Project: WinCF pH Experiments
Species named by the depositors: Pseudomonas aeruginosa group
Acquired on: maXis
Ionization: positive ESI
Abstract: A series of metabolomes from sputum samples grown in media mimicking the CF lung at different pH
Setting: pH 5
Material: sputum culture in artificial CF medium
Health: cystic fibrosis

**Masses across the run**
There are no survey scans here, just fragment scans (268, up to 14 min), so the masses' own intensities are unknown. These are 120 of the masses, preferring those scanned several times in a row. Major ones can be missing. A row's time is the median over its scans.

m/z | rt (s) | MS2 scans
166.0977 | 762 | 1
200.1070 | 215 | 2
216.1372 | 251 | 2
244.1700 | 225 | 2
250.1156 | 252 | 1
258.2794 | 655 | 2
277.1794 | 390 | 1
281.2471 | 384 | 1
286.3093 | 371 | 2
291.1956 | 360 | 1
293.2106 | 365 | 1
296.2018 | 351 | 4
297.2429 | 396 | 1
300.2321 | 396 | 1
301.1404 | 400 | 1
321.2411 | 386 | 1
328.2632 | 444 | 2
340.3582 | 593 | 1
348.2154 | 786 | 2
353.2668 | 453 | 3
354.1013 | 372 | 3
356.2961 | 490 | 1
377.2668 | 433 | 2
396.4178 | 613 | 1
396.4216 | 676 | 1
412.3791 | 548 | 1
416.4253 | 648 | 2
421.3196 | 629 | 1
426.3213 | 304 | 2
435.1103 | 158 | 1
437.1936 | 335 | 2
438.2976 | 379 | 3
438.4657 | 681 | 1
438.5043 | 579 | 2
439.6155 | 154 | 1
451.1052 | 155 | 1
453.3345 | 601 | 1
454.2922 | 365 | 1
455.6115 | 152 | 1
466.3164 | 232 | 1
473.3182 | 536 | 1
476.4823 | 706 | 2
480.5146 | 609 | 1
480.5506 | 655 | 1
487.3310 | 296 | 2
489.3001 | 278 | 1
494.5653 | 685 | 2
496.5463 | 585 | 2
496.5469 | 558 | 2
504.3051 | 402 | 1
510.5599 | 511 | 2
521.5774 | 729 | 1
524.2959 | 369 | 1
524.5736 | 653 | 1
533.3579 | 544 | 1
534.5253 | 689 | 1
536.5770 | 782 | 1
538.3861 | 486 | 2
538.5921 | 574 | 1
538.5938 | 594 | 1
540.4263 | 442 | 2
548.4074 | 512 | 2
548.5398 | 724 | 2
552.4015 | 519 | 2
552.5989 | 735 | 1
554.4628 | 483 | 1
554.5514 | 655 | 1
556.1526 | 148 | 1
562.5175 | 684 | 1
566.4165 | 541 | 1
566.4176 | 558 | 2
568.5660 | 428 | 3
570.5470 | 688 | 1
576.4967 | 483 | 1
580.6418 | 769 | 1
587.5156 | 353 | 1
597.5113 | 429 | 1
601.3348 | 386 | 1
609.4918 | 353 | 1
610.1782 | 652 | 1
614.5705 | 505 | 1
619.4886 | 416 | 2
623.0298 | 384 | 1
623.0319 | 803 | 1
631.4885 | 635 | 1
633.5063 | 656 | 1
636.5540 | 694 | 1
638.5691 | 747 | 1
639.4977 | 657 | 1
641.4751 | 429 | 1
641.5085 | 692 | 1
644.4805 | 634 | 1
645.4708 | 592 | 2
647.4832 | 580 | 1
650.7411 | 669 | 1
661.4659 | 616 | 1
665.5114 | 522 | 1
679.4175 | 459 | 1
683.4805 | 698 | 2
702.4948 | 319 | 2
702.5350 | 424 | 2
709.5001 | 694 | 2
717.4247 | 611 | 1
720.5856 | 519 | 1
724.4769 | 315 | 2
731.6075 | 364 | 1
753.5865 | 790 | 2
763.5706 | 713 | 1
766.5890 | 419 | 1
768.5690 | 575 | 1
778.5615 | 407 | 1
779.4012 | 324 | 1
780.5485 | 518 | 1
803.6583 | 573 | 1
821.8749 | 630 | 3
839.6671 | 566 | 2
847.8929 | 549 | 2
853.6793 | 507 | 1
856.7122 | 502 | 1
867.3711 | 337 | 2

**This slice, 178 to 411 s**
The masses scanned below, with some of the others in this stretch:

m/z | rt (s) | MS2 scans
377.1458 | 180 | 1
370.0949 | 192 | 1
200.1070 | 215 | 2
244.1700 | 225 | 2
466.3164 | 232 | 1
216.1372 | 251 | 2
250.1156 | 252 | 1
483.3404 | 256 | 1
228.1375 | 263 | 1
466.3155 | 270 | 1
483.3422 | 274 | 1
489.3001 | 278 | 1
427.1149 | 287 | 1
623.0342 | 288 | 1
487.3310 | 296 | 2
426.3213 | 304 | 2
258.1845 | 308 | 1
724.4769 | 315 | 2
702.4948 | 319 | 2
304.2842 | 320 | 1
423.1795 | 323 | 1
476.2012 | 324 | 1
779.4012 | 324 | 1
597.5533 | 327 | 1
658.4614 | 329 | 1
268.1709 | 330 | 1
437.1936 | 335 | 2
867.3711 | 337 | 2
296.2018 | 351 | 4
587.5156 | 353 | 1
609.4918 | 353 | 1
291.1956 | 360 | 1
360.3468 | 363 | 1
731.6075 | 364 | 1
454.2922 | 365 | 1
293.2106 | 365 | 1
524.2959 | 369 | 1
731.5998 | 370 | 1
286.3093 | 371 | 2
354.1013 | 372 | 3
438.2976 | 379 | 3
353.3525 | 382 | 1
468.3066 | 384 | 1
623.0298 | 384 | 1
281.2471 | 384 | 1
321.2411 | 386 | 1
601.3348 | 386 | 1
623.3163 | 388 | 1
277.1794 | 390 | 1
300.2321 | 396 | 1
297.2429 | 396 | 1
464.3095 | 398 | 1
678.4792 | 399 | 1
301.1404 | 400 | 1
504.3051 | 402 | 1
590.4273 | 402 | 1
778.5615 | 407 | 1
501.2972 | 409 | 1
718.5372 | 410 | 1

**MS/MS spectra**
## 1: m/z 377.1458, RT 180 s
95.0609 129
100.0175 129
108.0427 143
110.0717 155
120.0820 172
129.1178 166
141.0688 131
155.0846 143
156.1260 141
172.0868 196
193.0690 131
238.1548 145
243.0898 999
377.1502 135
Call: Tentatively Riboflavin, Cc1cc2nc3c(=O)[nH]c(=O)nc-3n(CC(O)C(O)C(O)CO)c2cc1C (C17H20N4O6, [M+H]+). Class: Pteridines and derivatives.
Ranked candidates for C17H20N4O6 [M+H]+:
Riboflavin, Cc1cc2nc3c(=O)[nH]c(=O)nc-3n(CC(O)C(O)C(O)CO)c2cc1C, p=0.61
Cc1ccc2c(nc3c(=O)[nH]c(=O)nc-3n2CC(O)C(O)C(O)CO)c1C, p=0.12
other, p=0.27
Peak assignments:
243.0898 C14H13NO3+•
172.0868 C10H10N3+
155.0846 C12H11+
141.0688 C11H9+
110.0717 C5H8N3+
108.0427 C4H4N4+•
95.0609 C5H7N2+

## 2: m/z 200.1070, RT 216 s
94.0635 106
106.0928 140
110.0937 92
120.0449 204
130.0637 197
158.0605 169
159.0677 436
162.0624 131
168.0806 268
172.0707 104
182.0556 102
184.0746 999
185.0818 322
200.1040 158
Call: Precursor loses CH4O to 168.0806, C3H6 to 158.0605.

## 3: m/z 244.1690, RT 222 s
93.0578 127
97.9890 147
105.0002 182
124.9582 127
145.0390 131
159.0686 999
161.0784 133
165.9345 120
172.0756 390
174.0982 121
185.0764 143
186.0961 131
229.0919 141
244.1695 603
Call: C16H22NO+; most likely C16H21NO as [M+H]+. No structure assigned.

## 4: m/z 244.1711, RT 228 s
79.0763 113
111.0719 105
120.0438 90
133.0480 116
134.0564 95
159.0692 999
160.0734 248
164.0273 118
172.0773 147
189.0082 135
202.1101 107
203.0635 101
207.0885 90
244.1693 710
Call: Tentative composition C16H22NO+.

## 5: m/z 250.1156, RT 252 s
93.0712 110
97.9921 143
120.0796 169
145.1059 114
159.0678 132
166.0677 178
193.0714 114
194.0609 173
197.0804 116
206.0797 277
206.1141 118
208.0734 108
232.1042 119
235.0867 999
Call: Precursor loses H2O to 232.1042.

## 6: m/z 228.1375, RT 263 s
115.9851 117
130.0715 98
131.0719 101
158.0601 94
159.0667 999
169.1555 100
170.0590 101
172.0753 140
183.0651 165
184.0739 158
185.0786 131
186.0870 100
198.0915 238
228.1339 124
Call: C15H18NO+; most likely C15H17NO as [M+H]+. No structure assigned.
Ranked candidates for C15H17NO [M+H]+:
2-[(E)-3-methylpent-2-enyl]-1H-quinolin-4-one, CCC(C)=CCc1cc(=O)c2ccccc2[nH]1, p=0.19
2,2-dimethyl-1,3,4,10-tetrahydroacridin-9-one, CC1(C)CCc2[nH]c3ccccc3c(=O)c2C1, p=0.05
6,7,8,9,10,11-hexahydro-5H-cycloocta[b]quinolin-12-one, O=c1c2c([nH]c3ccccc13)CCCCCC2, p=0.05
CCCCC=Cc1cc(=O)c2ccccc2[nH]1 (in silico), p=0.04
other, p=0.67
Peak assignments:
198.0915 C13H12NO+ (C2H6 lost)
172.0753 C11H10NO+ (C4H8 lost)
170.0590 C11H8NO+ (C4H10 lost)
159.0667 C10H9NO+•
158.0601 C10H8NO+ (C5H10 lost)
131.0719 C9H9N+•

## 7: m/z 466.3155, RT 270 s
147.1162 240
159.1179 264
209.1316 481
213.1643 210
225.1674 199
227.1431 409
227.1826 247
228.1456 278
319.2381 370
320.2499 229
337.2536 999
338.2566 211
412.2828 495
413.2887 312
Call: Likely glycocholic acid, CC(CCC(=O)NCC(=O)O)C1CCC2C3C(O)CC4CC(O)CCC4(C)C3CC(O)C12C (C26H43NO6, [M+H]+). Class: Steroids and steroid derivatives.
Ranked candidates for C26H43NO6 [M+H]+:
glycocholic acid, CC(CCC(=O)NCC(=O)O)C1CCC2C3C(O)CC4CC(O)CCC4(C)C3CC(O)C12C, p=0.84
other, p=0.16
Peak assignments:
413.2887 C23H41O6+ (C3H3N lost)
412.2828 C26H38NO3+ (3 H2O lost)
337.2536 C24H33O+
320.2499 C24H32+•
227.1431 C16H19O+
213.1643 C16H21+
209.1316 C16H17+
147.1162 C11H15+

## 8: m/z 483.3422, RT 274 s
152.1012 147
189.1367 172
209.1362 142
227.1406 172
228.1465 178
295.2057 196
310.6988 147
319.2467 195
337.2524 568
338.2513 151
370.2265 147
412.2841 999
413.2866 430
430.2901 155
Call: Appears at about the same time as scan 7, and the two masses fit one molecule, C26H43NO6, as [M+H]+ there and [M+NH4]+ here. Likely glycocholic acid, CC(CCC(=O)NCC(=O)O)C1CCC2C3C(O)CC4CC(O)CCC4(C)C3CC(O)C12C (C26H43NO6, [M+NH4]+). Class: Steroids and steroid derivatives.
Ranked candidates for C26H43NO6 [M+NH4]+:
glycocholic acid, CC(CCC(=O)NCC(=O)O)C1CCC2C3C(O)CC4CC(O)CCC4(C)C3CC(O)C12C, p=0.77
CC(CCC(=O)NCC(=O)O)C1CCC2C3(O)CCC4CC(O)CCC4(C)C3CC(O)C12C, p=0.06
other, p=0.17
Peak assignments:
412.2841 C26H38NO3+
338.2513 C16H36NO6+
337.2524 C24H33O+
319.2467 C17H35O5+

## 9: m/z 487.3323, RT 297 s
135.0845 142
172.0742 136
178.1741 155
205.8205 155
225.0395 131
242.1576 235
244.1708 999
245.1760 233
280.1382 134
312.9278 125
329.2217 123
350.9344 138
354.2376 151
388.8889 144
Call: Tentative composition C32H43N2O2+. Much of the strong signal is not assigned to this ion.

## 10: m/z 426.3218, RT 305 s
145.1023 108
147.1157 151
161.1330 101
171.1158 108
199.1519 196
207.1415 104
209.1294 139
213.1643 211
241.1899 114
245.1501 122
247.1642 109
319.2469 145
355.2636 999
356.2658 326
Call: C24H44NO5+; most likely C24H40O5 as [M+NH4]+. No structure assigned.
Ranked candidates for C24H40O5 [M+NH4]+:
1beta,3alpha,7alpha-Trihydroxy-5beta-cholan-24-oic Acid, CC(CCC(=O)O)C1CCC2C3C(O)CC4CC(O)CC(O)C4(C)C3CCC12C, p=0.07
avicholic acid, CC(CCC(=O)O)C1C(O)CC2C3C(O)CC4CC(O)CCC4(C)C3CCC21C, p=0.06
cholic acid, CC(CCC(=O)O)C1CCC2C3C(O)CC4CC(O)CCC4(C)C3CC(O)C12C, p=0.04
other, p=0.83
Peak assignments:
355.2636 C24H35O2+
319.2469 C17H35O5+
213.1643 C16H21+
171.1158 C13H15+
161.1330 C12H17+
147.1157 C11H15+

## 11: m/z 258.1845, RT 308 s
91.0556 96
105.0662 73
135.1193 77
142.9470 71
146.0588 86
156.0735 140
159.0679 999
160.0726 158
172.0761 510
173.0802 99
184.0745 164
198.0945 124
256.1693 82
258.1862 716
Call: C17H24NO+; most likely C17H23NO as [M+H]+. No structure assigned. Class: Quinolines and derivatives.
Peak assignments:
258.1862 C17H24NO+ (precursor)
172.0761 C11H10NO+ (C6H14 lost)
159.0679 C10H9NO+•

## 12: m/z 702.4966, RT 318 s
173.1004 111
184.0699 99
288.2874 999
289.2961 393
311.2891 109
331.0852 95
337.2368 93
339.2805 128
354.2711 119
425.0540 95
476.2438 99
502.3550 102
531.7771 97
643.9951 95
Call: Tentative composition C41H68NO8+. A better scan would help confirm this.
Peak assignments:
502.3550 C30H48NO5+
337.2368 C20H33O4+
288.2874 C17H38NO2+

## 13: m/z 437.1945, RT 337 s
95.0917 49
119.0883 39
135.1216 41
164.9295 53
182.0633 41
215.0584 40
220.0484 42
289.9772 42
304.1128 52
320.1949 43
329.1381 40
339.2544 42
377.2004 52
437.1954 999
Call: Tentative composition C24H30NaO6+. A better scan would help confirm this.

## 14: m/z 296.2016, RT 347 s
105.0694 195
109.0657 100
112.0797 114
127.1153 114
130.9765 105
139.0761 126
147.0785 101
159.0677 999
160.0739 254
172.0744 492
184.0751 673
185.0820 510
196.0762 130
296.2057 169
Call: By mass alone: 109.0657 C7H9O+, 105.0694 C8H9+.

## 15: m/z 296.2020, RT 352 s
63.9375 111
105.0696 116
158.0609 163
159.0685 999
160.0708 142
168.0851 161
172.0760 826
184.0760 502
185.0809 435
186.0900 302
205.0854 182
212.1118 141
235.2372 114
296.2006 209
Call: Ranked ion formulas (unconfirmed): C20H26NO+, score 0.81. The first would be C20H25NO as [M+H]+. Assuming C20H26NO+: assigned product ions: 186.0900 C12H12NO+, 184.0760 C12H10NO+, 172.0760 C11H10NO+, 158.0609 C10H8NO+, 105.0696 C8H9+.

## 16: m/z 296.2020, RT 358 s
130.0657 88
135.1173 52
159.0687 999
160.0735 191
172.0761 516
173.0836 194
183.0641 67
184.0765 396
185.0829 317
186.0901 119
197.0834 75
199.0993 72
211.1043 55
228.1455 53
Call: Ranked ion formulas (unconfirmed): C20H26NO+, score 0.84. The first would be C20H25NO as [M+H]+. Assuming C20H26NO+: fragment formulas: 186.0901 C12H12NO+, 184.0765 C12H10NO+, 172.0761 C11H10NO+, 135.1173 C10H15+, 130.0657 C9H8N+.

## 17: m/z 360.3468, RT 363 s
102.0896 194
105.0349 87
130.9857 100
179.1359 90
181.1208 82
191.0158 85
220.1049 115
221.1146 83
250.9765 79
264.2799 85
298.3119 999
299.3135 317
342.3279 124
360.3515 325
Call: Tentative composition C21H46NO3+.
Peak assignments:
298.3119 C19H40NO+ (C2H6O2 lost)

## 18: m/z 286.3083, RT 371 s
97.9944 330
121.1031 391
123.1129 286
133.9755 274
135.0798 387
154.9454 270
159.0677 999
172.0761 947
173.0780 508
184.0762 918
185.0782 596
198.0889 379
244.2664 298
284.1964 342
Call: No annotation.

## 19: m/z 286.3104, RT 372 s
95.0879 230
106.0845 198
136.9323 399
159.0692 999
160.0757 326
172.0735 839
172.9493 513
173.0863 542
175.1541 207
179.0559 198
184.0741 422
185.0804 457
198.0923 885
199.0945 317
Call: No confident match or formula.

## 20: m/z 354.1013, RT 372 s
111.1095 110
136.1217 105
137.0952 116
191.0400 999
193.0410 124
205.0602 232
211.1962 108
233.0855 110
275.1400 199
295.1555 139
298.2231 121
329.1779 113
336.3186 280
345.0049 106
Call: No annotation.

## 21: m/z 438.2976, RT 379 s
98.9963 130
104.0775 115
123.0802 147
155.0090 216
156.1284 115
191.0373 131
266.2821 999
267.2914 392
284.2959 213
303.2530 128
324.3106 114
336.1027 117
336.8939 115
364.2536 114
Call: Tentative composition C21H45NO6P+.

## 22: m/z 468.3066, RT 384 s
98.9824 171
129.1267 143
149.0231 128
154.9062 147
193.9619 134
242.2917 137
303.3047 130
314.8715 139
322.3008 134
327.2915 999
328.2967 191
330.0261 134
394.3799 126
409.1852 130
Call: Lipid: LPE 17:0 (C22H46NO7P, [M+H]+).
Peak assignments:
149.0231 C8H5O3+
129.1267 C8H17O+

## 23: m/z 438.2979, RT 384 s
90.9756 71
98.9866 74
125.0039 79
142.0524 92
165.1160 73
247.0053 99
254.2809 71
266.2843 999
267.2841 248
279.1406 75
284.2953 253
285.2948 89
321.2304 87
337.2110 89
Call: Tentative composition C21H45NO6P+.
Peak assignments:
284.2953 C18H38NO+
266.2843 C18H36N+

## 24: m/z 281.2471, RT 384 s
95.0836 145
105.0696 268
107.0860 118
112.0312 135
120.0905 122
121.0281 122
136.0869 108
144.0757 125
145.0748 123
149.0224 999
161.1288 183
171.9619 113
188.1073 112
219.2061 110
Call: Tentative composition C18H33O2+. Much of the strong signal is not assigned to this ion.

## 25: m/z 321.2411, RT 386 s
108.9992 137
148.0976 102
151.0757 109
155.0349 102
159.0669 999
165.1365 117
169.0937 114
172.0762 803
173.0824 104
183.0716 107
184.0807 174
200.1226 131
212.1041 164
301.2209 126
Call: By mass alone: 148.0976 C6H14NO3+.

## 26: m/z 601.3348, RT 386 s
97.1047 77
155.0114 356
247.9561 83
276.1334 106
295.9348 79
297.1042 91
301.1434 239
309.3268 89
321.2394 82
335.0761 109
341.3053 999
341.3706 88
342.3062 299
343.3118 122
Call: Tentatively the lipid LPI 18:0 (C27H53O12P, [M+H]+).
Peak assignments:
341.3053 C21H41O3+
301.1434 C18H21O4+

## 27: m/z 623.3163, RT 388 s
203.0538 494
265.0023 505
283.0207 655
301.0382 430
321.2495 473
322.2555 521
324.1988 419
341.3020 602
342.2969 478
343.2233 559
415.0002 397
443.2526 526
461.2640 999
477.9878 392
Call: Elutes with scan 26, and the two masses fit one molecule, C27H53O12P, as [M+H]+ there and [M+Na]+ here. So this ion is probably C27H53NaO12P+.

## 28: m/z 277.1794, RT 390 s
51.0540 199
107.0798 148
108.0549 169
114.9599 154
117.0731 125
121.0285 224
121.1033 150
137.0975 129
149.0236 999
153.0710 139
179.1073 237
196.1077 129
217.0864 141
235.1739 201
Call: C17H25O3+; most likely C17H24O3 as [M+H]+. No structure assigned. Much of the strong signal is not assigned to this ion.

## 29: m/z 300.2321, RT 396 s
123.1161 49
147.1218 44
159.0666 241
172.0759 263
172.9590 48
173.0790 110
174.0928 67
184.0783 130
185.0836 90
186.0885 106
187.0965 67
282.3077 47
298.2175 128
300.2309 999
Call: Likely 2-Undecyl-4(1H)-quinolinone, CCCCCCCCCCCc1cc(=O)c2ccccc2[nH]1 or a close isomer (C20H29NO, [M+H]+).

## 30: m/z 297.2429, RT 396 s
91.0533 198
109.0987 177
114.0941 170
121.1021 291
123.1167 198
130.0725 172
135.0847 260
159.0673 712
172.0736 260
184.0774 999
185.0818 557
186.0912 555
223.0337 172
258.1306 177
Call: Tentative composition C18H33O3+. Much of the strong signal is not assigned to this ion.

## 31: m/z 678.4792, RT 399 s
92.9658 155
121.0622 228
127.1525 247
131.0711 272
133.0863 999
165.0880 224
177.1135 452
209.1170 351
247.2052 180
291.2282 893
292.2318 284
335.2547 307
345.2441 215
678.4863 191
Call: Tentative composition C35H68NO11+. A better scan would help confirm this.
Peak assignments:
247.2052 C17H27O+
209.1170 C12H17O3+
177.1135 C11H15NO+•
133.0863 C6H13O3+
131.0711 C6H11O3+

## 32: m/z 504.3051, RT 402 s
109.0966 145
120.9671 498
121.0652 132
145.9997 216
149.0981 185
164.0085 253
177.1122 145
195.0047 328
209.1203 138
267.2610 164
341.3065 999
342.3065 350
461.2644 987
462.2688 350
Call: Probably LPE 18:0, C23H48NO7P, as [M+Na]+.
Peak assignments:
461.2644 C21H43NaO7P+ (C2H5N lost)
341.3065 C21H41O3+
209.1203 C15H15N+•
177.1122 C8H17O4+
164.0085 C2H8NNaO4P+
145.9997 C4H5NO3P+
121.0652 C8H9O+

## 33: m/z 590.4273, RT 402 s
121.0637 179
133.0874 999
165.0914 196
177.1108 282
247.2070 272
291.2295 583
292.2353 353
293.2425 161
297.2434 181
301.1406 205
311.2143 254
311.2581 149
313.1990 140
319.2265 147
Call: Tentative composition C31H60NO9+.

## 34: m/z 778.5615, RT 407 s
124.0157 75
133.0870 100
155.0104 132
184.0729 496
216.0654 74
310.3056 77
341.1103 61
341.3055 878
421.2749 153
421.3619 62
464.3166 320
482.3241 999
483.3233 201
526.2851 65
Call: C41H81NO10P+; most likely C41H80NO10P as [M+H]+. No structure assigned.
Peak assignments:
482.3241 C23H49NO7P+
421.2749 C28H37O3+
341.3055 C21H41O3+
216.0654 C12H10NO3+
184.0729 C5H15NO4P+
155.0104 C3H8O5P+
124.0157 C2H7NO3P+

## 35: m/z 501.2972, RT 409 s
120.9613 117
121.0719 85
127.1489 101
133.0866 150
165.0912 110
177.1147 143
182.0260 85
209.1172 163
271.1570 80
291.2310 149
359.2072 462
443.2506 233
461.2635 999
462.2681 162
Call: By mass alone: 133.0866 C6H13O3+, 127.1489 C9H19+.

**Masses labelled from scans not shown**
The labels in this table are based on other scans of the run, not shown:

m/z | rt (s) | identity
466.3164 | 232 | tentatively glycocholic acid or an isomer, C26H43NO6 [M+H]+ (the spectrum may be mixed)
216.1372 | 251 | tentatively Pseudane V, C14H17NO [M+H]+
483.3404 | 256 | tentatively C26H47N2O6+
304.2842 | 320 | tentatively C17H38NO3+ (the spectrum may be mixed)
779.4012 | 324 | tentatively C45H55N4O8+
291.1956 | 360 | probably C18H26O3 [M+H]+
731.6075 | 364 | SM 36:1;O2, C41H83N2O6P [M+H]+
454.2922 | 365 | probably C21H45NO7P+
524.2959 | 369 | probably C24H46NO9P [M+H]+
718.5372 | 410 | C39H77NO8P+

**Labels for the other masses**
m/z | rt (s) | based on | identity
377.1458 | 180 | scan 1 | tentatively Riboflavin, C17H20N4O6 [M+H]+
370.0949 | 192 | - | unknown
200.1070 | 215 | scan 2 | unknown
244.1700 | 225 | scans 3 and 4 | probably C16H21NO [M+H]+
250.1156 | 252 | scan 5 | unknown
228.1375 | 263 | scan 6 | probably C15H17NO [M+H]+
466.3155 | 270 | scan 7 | likely glycocholic acid, C26H43NO6 [M+H]+
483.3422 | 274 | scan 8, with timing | probably [M+NH4]+ of the molecule that gives 466.3155 (likely glycocholic acid)
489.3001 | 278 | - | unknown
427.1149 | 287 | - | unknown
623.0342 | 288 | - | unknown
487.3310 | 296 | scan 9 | tentatively C32H43N2O2+ (the spectrum may be mixed)
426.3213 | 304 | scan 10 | probably C24H40O5 [M+NH4]+
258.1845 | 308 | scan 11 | probably C17H23NO [M+H]+
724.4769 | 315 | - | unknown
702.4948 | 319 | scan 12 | tentatively C41H68NO8+
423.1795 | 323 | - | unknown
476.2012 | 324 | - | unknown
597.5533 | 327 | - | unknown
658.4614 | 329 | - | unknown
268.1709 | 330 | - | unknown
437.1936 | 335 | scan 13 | tentatively C24H30NaO6+
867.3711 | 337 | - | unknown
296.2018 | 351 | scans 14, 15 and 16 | unknown
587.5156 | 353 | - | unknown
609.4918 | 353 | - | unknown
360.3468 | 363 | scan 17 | tentatively C21H46NO3+
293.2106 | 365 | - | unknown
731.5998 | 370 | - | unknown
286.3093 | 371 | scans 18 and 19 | unknown
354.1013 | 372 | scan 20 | unknown
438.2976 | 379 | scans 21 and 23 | tentatively C21H45NO6P+
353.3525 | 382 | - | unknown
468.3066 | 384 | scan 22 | LPE 17:0, C22H46NO7P [M+H]+
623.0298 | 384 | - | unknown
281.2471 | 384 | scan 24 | tentatively C18H33O2+ (the spectrum may be mixed)
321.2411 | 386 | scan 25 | unknown
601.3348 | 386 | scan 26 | tentatively LPI 18:0, C27H53O12P [M+H]+
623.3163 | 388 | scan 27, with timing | probably [M+Na]+ of the molecule that gives 601.3348 (tentatively LPI 18:0)
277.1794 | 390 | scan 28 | probably C17H24O3 [M+H]+ (the spectrum may be mixed)
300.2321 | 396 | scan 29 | likely 2-Undecyl-4(1H)-quinolinone or an isomer, C20H29NO [M+H]+
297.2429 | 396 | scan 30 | tentatively C18H33O3+ (the spectrum may be mixed)
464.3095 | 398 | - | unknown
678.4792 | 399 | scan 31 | tentatively C35H68NO11+
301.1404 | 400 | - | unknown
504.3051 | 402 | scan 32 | likely LPE 18:0, C23H48NO7P [M+Na]+
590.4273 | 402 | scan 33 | tentatively C31H60NO9+
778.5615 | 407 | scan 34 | probably C41H80NO10P [M+H]+
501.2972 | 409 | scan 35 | unknown

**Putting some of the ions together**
- At 270 s, 2 masses probably come from one molecule, likely glycocholic acid (C26H43NO6): 466.3155 [M+H]+ and 483.3422 [M+NH4]+.
- At 386 s, 2 masses probably come from one molecule, tentatively LPI 18:0 (C27H53O12P): 601.3348 [M+H]+ and 623.3163 [M+Na]+.